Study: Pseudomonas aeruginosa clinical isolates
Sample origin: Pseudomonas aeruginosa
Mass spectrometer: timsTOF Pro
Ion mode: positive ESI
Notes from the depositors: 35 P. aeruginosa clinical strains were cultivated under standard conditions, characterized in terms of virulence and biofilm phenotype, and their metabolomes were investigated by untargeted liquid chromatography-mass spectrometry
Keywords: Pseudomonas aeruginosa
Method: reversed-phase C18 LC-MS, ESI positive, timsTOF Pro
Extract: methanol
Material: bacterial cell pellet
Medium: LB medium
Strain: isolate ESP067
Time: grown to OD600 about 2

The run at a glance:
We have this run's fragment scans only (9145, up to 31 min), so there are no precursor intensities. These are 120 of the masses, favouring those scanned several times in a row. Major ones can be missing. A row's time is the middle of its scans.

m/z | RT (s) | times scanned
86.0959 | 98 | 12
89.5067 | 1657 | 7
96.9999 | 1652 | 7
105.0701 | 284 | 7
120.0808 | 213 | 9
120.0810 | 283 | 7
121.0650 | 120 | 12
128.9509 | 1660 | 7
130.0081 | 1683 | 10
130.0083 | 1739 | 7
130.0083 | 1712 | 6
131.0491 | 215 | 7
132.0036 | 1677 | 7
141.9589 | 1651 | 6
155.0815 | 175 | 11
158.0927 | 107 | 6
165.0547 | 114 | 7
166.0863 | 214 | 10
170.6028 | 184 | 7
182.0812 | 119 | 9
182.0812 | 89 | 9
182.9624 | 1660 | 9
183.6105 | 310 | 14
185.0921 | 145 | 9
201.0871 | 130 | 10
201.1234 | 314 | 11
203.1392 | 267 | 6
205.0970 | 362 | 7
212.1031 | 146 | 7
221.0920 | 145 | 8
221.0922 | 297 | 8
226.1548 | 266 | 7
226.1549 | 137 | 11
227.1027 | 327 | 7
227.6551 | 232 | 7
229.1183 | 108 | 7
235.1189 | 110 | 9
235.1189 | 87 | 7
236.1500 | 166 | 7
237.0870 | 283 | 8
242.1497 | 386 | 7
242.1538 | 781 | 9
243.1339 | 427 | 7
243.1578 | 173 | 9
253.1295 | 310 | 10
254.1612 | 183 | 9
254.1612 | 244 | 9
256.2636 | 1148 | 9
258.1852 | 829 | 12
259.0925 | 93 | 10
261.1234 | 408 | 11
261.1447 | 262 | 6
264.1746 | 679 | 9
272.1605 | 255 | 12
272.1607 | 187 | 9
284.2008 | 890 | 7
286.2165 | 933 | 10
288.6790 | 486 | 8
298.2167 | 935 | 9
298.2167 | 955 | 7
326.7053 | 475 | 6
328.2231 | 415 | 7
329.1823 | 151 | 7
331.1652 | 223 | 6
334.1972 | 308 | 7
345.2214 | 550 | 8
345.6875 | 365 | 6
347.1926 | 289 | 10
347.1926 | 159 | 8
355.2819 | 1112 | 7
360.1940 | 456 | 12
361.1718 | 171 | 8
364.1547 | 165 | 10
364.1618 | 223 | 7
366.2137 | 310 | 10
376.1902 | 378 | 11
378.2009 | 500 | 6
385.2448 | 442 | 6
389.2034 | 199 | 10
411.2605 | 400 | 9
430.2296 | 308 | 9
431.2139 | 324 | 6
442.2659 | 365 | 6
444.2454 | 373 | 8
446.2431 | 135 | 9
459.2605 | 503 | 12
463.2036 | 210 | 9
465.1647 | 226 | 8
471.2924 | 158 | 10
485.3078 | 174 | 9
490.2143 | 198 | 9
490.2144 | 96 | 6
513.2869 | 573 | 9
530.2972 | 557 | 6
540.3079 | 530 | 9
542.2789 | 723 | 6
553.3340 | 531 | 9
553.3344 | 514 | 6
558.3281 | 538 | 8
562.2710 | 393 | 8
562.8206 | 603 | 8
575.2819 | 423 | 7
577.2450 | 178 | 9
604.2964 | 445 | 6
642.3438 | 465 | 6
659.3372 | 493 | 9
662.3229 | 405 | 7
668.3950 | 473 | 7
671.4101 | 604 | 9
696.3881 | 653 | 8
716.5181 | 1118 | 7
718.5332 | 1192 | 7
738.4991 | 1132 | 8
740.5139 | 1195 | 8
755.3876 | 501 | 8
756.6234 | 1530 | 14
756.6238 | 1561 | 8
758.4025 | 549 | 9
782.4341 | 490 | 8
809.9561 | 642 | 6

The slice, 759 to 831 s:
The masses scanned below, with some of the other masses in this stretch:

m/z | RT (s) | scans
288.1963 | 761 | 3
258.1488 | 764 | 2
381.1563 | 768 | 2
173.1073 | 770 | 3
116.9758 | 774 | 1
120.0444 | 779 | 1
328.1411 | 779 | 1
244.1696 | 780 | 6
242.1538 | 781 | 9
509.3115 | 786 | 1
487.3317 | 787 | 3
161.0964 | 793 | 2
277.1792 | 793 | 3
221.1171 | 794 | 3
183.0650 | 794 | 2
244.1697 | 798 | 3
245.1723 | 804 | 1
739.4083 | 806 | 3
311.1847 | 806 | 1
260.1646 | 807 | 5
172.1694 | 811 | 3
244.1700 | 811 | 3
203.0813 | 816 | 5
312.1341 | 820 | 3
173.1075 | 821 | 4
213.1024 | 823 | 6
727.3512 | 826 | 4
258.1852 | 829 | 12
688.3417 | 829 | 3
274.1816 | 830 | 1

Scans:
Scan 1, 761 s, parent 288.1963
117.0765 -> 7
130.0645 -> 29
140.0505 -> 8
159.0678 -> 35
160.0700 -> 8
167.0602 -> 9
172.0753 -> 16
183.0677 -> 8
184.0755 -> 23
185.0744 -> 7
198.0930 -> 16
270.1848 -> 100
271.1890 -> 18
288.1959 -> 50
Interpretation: The ion is C18H26NO2+. Confidence 0.91.
Peaks: m/z 130.0645 C9H8N+; m/z 140.0505 C10H6N+; m/z 159.0678 C10H9NO+•; m/z 172.0753 C11H10NO+; m/z 270.1848 C18H24NO+ loss of H2O; m/z 288.1959 precursor

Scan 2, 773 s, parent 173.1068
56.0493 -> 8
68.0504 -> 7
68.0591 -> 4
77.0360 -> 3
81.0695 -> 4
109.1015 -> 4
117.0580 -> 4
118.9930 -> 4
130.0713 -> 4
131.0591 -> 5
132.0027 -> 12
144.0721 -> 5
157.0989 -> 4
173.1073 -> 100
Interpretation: Ion formula probably C11H13N2+. This scan alone may not settle the call.

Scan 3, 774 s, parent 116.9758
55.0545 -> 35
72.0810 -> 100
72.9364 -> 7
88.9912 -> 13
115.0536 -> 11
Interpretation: No annotation.

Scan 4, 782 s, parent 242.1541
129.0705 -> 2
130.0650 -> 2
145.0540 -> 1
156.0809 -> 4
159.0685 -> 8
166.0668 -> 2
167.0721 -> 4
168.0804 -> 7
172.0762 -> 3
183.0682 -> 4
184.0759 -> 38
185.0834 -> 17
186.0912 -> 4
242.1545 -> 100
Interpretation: Formula only (level 4): ion C16H20NO+; adduct uncertain.
Peaks: m/z 129.0705 C10H9+; m/z 156.0809 C11H10N+ loss of C5H10O; m/z 159.0685 C10H9NO+•; m/z 167.0721 C12H9N+•; m/z 168.0804 C12H10N+ loss of C4H10O; m/z 172.0762 C11H10NO+ loss of C5H10; m/z 184.0759 C12H10NO+ loss of C4H10; m/z 185.0834 C12H11NO+•; m/z 186.0912 C12H12NO+ loss of C4H8; m/z 242.1545 precursor

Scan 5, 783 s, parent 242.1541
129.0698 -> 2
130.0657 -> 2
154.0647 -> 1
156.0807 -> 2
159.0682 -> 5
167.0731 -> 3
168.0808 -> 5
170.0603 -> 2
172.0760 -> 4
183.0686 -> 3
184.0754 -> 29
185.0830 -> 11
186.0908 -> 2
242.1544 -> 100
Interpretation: Precursor ion composition C16H20NO+; no structure assigned.
Peaks: m/z 129.0698 C10H9+; m/z 130.0657 C9H8N+; m/z 154.0647 C11H8N+ loss of C5H12O; m/z 156.0807 C11H10N+ loss of C5H10O; m/z 159.0682 C10H9NO+•; m/z 167.0731 C12H9N+•; m/z 168.0808 C12H10N+ loss of C4H10O; m/z 170.0603 C11H8NO+ loss of C5H12; m/z 172.0760 C11H10NO+ loss of C5H10; m/z 184.0754 C12H10NO+ loss of C4H10; m/z 185.0830 C12H11NO+•; m/z 186.0908 C12H12NO+ loss of C4H8; m/z 242.1544 precursor

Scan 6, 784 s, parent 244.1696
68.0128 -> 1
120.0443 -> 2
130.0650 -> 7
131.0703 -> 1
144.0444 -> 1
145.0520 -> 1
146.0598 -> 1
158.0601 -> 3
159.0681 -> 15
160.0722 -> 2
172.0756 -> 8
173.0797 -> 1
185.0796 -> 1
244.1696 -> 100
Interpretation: [M+H]+ of HHQ (C16H21NO); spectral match. O=c1cc(CCCCCCC)[nH]c2ccccc12.
Peaks: m/z 68.0128 C3H2NO+; m/z 120.0443 C7H6NO+; m/z 130.0650 C9H8N+; m/z 144.0444 C9H6NO+ (*c1cc(=O)c2ccccc2[nH]1); m/z 146.0598 C9H8NO+ (*c1cc(=O)c2ccccc2[nH]1); m/z 158.0601 C10H8NO+ (*Cc1cc(=O)c2ccccc2[nH]1); m/z 159.0681 C10H9NO+•; m/z 172.0756 C11H10NO+ (*CCc1cc(=O)c2ccccc2[nH]1); m/z 244.1696 precursor

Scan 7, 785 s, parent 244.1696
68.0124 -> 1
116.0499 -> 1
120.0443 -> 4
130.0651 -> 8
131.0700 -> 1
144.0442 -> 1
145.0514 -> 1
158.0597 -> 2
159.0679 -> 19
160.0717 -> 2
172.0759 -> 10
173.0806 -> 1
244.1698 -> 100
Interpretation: C16H21NO, seen as [M+H]+; assigned to HHQ, CCCCCCCc1cc(=O)c2ccccc2[nH]1. Confidence 0.97.
Peaks: m/z 120.0443 C7H6NO+; m/z 130.0651 C9H8N+; m/z 144.0442 C9H6NO+ (*c1cc(=O)c2ccccc2[nH]1); m/z 158.0597 C10H8NO+ (*Cc1cc(=O)c2ccccc2[nH]1); m/z 159.0679 C10H9NO+•; m/z 172.0759 C11H10NO+ (*CCc1cc(=O)c2ccccc2[nH]1); m/z 244.1698 precursor
Chance of each structure for C16H21NO [M+H]+: HHQ, CCCCCCCc1cc(=O)c2ccccc2[nH]1: 0.97; not listed: 0.03

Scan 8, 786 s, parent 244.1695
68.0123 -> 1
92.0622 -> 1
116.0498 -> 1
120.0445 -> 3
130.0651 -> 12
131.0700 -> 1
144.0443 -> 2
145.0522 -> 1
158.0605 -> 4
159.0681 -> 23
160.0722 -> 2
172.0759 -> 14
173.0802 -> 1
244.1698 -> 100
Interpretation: [M+H]+ of HHQ (C16H21NO); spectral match. CCCCCCCc1cc(=O)c2ccccc2[nH]1.
Peaks: m/z 68.0123 C3H2NO+; m/z 116.0498 C8H6N+; m/z 120.0445 C7H6NO+; m/z 130.0651 C9H8N+; m/z 144.0443 C9H6NO+ (*c1cc(=O)c2ccccc2[nH]1); m/z 158.0605 C10H8NO+ (*Cc1cc(=O)c2ccccc2[nH]1); m/z 159.0681 C10H9NO+•; m/z 172.0759 C11H10NO+ (*CCc1cc(=O)c2ccccc2[nH]1); m/z 244.1698 precursor

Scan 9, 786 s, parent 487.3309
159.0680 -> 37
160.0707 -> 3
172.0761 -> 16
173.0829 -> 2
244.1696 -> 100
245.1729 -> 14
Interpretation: The ion is C32H43N2O2+. Confidence 0.99.
Peaks: m/z 159.0680 C10H9NO+•; m/z 172.0761 C11H10NO+; m/z 244.1696 C16H22NO+

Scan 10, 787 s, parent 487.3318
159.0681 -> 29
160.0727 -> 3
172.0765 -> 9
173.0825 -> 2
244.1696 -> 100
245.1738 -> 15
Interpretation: The ion is C32H43N2O2+. Confidence 0.99.
Peaks: m/z 159.0681 C10H9NO+•; m/z 172.0765 C11H10NO+; m/z 244.1696 C16H22NO+

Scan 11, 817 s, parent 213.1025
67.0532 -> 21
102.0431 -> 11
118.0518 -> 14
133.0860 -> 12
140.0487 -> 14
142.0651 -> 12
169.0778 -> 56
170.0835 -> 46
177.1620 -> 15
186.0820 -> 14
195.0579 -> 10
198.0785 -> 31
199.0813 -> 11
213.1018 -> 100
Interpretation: The ion is C13H13N2O+.

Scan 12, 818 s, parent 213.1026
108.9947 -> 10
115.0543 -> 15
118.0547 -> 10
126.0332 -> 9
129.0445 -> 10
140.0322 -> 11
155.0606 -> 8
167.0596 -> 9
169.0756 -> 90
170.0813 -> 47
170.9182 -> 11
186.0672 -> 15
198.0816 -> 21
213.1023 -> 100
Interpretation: Tentatively Harmine, COc1ccc2c(c1)[nH]c1c(C)nccc12 or a related isomer (C13H12N2O, [M+H]+). This scan alone may not settle the call. Confidence 0.55.
Peaks: m/z 115.0543 C9H7+ loss of C4H6N2O; m/z 129.0445 C8H5N2+ loss of C5H8O; m/z 155.0606 C10H7N2+ loss of C3H6O; m/z 167.0596 C11H7N2+ loss of C2H6O; m/z 169.0756 C11H9N2+ loss of C2H4O; m/z 213.1023 precursor
Chance of each structure for C13H12N2O [M+H]+: Harmine, COc1ccc2c(c1)[nH]c1c(C)nccc12: 0.31; 6-Methoxyharman, COc1ccc2[nH]c3c(C)nccc3c2c1: 0.09; not listed: 0.60

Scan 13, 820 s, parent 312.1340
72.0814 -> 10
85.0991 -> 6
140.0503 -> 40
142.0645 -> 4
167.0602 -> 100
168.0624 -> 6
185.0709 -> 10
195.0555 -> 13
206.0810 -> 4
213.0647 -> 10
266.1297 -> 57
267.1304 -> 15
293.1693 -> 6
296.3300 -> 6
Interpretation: [M+H]+ of C17H17N3O3; best candidate, uncertain: CC(C)C(NC(=O)c1cc2c(cn1)[nH]c1ccccc12)C(=O)O. Confidence 0.51.
Peaks: m/z 72.0814 C4H10N+; m/z 140.0503 C10H6N+; m/z 142.0645 C10H8N+; m/z 167.0602 C11H7N2+; m/z 185.0709 C11H9N2O+; m/z 195.0555 C12H7N2O+; m/z 266.1297 C16H16N3O+ loss of CH2O2
Chance of each structure for C17H17N3O3 [M+H]+: CC(C)C(NC(=O)c1cc2c(cn1)[nH]c1ccccc12)C(=O)O: 0.51; not listed: 0.49

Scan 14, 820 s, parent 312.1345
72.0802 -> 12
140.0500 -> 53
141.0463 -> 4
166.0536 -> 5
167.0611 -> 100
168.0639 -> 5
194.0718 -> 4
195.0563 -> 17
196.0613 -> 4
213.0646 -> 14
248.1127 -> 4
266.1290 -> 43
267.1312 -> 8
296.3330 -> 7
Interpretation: [M+H]+ of C17H17N3O3; best candidate, uncertain: CC(C)C(NC(=O)c1cc2c(cn1)[nH]c1ccccc12)C(=O)O. Confidence 0.52.
Peaks: m/z 72.0802 C4H10N+; m/z 140.0500 C10H6N+; m/z 167.0611 C11H7N2+; m/z 194.0718 C12H8N3+; m/z 195.0563 C12H7N2O+; m/z 266.1290 C16H16N3O+ loss of CH2O2
Chance of each structure for C17H17N3O3 [M+H]+: CC(C)C(NC(=O)c1cc2c(cn1)[nH]c1ccccc12)C(=O)O: 0.52; not listed: 0.48

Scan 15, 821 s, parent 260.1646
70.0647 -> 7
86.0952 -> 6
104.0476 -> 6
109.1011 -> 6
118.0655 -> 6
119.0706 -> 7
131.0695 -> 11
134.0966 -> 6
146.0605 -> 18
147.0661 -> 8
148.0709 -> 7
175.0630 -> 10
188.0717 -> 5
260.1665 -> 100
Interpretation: Low-mass fragments fit 134.0966 C9H12N+, 118.0655 C8H8N+, 109.1011 C8H13+, 70.0647 C4H8N+. Often a marker: 70.0647 (proline immonium); isomers are possible.

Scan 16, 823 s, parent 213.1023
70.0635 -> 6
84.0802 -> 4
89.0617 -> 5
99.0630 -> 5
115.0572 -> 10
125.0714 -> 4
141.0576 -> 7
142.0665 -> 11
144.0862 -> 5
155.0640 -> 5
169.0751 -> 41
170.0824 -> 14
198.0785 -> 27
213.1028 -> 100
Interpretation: The ion is C13H13N2O+. This scan alone may not settle the call.

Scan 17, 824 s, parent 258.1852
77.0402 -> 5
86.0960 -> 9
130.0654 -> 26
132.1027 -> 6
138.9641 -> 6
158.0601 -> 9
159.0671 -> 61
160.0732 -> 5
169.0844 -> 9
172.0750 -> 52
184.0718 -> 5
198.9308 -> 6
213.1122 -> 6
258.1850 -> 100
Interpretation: C17H24NO+; most likely C17H23NO as [M+H]+. No structure assigned. This scan alone may not settle the call. Confidence 0.86.
Peaks: m/z 86.0960 C5H12N+; m/z 130.0654 C9H8N+; m/z 158.0601 C10H8NO+; m/z 159.0671 C10H9NO+•; m/z 172.0750 C11H10NO+ loss of C6H14; m/z 258.1850 precursor
Chance of each structure for C17H23NO [M+H]+: 2-n-octyl-4-hydroxyquinoline, CCCCCCCCc1cc(=O)c2ccccc2[nH]1: 0.18; 2-(5-methylheptyl)-1H-quinolin-4-one, CCC(C)CCCCc1cc(=O)c2ccccc2[nH]1: 0.03; not listed: 0.79

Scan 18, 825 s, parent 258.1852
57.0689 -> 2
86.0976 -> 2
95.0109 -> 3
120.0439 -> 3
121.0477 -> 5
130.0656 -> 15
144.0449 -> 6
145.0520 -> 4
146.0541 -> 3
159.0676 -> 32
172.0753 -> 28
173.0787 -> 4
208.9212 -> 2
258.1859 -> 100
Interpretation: [M+H]+ of C17H23NO; best candidate, uncertain: 2-n-octyl-4-hydroxyquinoline, CCCCCCCCc1cc(=O)c2ccccc2[nH]1. Confidence 0.63.
Peaks: m/z 120.0439 C7H6NO+; m/z 130.0656 C9H8N+; m/z 144.0449 C9H6NO+; m/z 145.0520 C9H7NO+•; m/z 159.0676 C10H9NO+•; m/z 172.0753 C11H10NO+ loss of C6H14; m/z 258.1859 precursor
Chance of each structure for C17H23NO [M+H]+: 2-n-octyl-4-hydroxyquinoline, CCCCCCCCc1cc(=O)c2ccccc2[nH]1: 0.63; 2-(6-methylheptyl)-1H-quinolin-4-one, CC(C)CCCCCc1cc(=O)c2ccccc2[nH]1: 0.03; not listed: 0.34

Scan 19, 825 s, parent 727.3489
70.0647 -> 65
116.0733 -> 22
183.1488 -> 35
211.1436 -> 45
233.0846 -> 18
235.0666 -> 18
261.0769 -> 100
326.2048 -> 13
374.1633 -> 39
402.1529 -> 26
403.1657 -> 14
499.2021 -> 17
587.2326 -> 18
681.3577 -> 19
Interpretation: Low-mass fragments fit 70.0647 C4H8N+. Often a marker: 70.0647 (proline immonium); isomers are possible.

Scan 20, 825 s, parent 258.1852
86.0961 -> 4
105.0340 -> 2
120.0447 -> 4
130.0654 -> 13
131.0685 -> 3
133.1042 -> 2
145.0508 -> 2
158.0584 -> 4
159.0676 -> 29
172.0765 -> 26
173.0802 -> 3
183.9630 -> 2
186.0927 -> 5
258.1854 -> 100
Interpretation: [M+H]+ of C17H23NO; best candidate, uncertain: 2-n-octyl-4-hydroxyquinoline, CCCCCCCCc1cc(=O)c2ccccc2[nH]1. Confidence 0.65.
Peaks: m/z 86.0961 C5H12N+; m/z 105.0340 C7H5O+; m/z 120.0447 C7H6NO+; m/z 130.0654 C9H8N+; m/z 159.0676 C10H9NO+•; m/z 172.0765 C11H10NO+ loss of C6H14; m/z 258.1854 precursor
Chance of each structure for C17H23NO [M+H]+: 2-n-octyl-4-hydroxyquinoline, CCCCCCCCc1cc(=O)c2ccccc2[nH]1: 0.65; 2-(6-methylheptyl)-1H-quinolin-4-one, CC(C)CCCCCc1cc(=O)c2ccccc2[nH]1: 0.03; not listed: 0.32

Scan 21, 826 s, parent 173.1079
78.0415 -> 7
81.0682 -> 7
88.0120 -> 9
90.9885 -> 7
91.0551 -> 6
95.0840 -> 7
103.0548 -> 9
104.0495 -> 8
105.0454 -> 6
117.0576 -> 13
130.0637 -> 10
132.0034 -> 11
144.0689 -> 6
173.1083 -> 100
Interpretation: Ion formula probably C11H13N2+. This scan alone may not settle the call.

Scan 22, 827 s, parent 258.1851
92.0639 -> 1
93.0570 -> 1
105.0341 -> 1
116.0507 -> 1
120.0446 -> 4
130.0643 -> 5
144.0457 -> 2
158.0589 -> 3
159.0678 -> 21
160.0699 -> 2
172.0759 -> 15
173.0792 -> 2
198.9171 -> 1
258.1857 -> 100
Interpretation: [M+H]+ of C17H23NO; best candidate, uncertain: 2-n-octyl-4-hydroxyquinoline, CCCCCCCCc1cc(=O)c2ccccc2[nH]1. Confidence 0.68.
Peaks: m/z 105.0341 C7H5O+; m/z 120.0446 C7H6NO+; m/z 130.0643 C9H8N+; m/z 159.0678 C10H9NO+•; m/z 172.0759 C11H10NO+ loss of C6H14; m/z 258.1857 precursor
Chance of each structure for C17H23NO [M+H]+: 2-n-octyl-4-hydroxyquinoline, CCCCCCCCc1cc(=O)c2ccccc2[nH]1: 0.68; 2-(6-methylheptyl)-1H-quinolin-4-one, CC(C)CCCCCc1cc(=O)c2ccccc2[nH]1: 0.03; not listed: 0.29

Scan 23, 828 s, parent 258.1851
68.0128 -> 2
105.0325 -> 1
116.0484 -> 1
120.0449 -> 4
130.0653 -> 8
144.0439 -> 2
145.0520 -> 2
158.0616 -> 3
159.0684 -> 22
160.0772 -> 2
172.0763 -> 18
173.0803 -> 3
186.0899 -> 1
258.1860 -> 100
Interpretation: [M+H]+ of C17H23NO; best candidate, uncertain: 2-n-octyl-4-hydroxyquinoline, CCCCCCCCc1cc(=O)c2ccccc2[nH]1. Confidence 0.68.
Peaks: m/z 68.0128 C3H2NO+; m/z 120.0449 C7H6NO+; m/z 130.0653 C9H8N+; m/z 144.0439 C9H6NO+; m/z 159.0684 C10H9NO+•; m/z 172.0763 C11H10NO+ loss of C6H14; m/z 258.1860 precursor
Chance of each structure for C17H23NO [M+H]+: 2-n-octyl-4-hydroxyquinoline, CCCCCCCCc1cc(=O)c2ccccc2[nH]1: 0.68; 2-(6-methylheptyl)-1H-quinolin-4-one, CC(C)CCCCCc1cc(=O)c2ccccc2[nH]1: 0.03; not listed: 0.29

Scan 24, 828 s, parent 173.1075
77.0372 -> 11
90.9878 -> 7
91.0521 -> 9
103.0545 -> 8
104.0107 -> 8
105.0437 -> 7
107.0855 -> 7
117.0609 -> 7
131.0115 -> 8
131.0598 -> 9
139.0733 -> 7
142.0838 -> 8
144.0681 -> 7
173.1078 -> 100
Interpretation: The ion is C11H13N2+. This scan alone may not settle the call.

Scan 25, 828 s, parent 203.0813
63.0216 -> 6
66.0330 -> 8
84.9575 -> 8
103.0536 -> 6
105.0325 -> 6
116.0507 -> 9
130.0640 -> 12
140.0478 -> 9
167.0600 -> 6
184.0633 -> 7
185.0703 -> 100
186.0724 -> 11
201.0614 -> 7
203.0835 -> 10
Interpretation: [M+H]+ of C11H10N2O2, probably Vasicinone, O=c1c2ccccc2nc2n1CCC2O. This scan alone may not settle the call. Confidence 0.83.
Peaks: m/z 66.0330 C4H4N+; m/z 103.0536 C8H7+; m/z 167.0600 C11H7N2+ loss of 2 H2O; m/z 185.0703 C11H9N2O+ loss of H2O; m/z 203.0835 precursor
Chance of each structure for C11H10N2O2 [M+H]+: Vasicinone, O=c1c2ccccc2nc2n1CCC2O: 0.83; not listed: 0.17

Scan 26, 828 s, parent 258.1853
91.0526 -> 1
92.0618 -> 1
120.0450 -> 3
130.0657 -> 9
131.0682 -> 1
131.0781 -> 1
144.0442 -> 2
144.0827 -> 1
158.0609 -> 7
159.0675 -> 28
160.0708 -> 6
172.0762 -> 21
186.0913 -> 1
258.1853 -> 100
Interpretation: [M+H]+ of C17H23NO; best candidate, uncertain: 2-n-octyl-4-hydroxyquinoline, CCCCCCCCc1cc(=O)c2ccccc2[nH]1. Confidence 0.67.
Peaks: m/z 120.0450 C7H6NO+; m/z 130.0657 C9H8N+; m/z 144.0442 C9H6NO+; m/z 158.0609 C10H8NO+; m/z 159.0675 C10H9NO+•; m/z 172.0762 C11H10NO+ loss of C6H14; m/z 186.0913 C12H12NO+ loss of C5H12; m/z 258.1853 precursor
Chance of each structure for C17H23NO [M+H]+: 2-n-octyl-4-hydroxyquinoline, CCCCCCCCc1cc(=O)c2ccccc2[nH]1: 0.67; 2-(6-methylheptyl)-1H-quinolin-4-one, CC(C)CCCCCc1cc(=O)c2ccccc2[nH]1: 0.03; not listed: 0.30

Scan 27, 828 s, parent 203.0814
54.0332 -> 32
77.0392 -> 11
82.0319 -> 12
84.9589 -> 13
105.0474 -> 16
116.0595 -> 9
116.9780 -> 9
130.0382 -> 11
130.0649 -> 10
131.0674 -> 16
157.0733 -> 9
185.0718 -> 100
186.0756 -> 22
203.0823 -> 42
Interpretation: [M+H]+ of C11H10N2O2; best candidate, uncertain: Vasicinone, O=c1c2ccccc2nc2n1CCC2O. This scan alone may not settle the call. Confidence 0.57.
Peaks: m/z 54.0332 C3H4N+; m/z 77.0392 C6H5+; m/z 130.0649 C9H8N+ loss of C2H3NO2; m/z 185.0718 C11H9N2O+ loss of H2O; m/z 203.0823 precursor
Chance of each structure for C11H10N2O2 [M+H]+: Vasicinone, O=c1c2ccccc2nc2n1CCC2O: 0.57; not listed: 0.43

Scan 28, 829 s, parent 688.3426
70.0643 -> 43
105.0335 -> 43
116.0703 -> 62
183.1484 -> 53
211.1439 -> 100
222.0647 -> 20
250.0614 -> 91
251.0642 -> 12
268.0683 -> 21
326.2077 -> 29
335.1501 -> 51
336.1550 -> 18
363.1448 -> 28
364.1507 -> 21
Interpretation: Low-mass fragments fit 116.0703 C5H10NO2+.

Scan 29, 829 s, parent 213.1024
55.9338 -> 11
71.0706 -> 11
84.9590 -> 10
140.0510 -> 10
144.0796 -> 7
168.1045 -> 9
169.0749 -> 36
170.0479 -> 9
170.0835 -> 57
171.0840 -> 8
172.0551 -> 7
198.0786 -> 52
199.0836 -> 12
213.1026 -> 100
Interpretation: The ion is C13H13N2O+. This scan alone may not settle the call.

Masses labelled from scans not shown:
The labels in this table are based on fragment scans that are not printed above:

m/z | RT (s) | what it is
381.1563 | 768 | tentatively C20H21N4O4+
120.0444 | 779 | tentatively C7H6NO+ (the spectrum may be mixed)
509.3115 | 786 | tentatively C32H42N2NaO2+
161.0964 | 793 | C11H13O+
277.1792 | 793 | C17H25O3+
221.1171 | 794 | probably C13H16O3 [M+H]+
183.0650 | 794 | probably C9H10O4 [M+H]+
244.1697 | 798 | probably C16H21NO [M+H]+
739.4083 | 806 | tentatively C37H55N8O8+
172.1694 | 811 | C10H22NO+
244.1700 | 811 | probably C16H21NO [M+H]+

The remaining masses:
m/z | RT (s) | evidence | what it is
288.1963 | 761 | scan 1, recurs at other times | C18H26NO2+ (perhaps background, or a peak's tail)
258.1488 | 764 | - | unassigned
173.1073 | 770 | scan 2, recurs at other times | tentatively C11H13N2+ (perhaps background, or a peak's tail)
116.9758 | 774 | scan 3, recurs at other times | unassigned (perhaps background, or a peak's tail)
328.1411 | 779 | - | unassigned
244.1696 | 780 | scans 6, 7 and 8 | putatively HHQ, C16H21NO [M+H]+
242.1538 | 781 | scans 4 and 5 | C16H20NO+
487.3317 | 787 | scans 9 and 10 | C32H43N2O2+
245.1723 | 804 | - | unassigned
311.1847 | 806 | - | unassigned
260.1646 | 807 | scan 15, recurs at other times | unassigned (perhaps background, or a peak's tail)
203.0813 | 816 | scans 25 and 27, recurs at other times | likely Vasicinone, C11H10N2O2 [M+H]+ (perhaps background, or a peak's tail)
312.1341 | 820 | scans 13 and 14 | tentatively CC(C)C(NC(=O)c1cc2c(cn1)[nH]c1ccccc12)C(=O)O, C17H17N3O3 [M+H]+
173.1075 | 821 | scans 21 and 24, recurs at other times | tentatively C11H13N2+ (perhaps background, or a peak's tail)
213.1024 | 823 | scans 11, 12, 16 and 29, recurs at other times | tentatively Harmine or an isomer, C13H12N2O [M+H]+ (perhaps background, or a peak's tail)
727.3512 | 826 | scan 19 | unassigned
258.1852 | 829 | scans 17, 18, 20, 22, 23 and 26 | tentatively 2-n-octyl-4-hydroxyquinoline, C17H23NO [M+H]+
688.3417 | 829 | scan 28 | unassigned
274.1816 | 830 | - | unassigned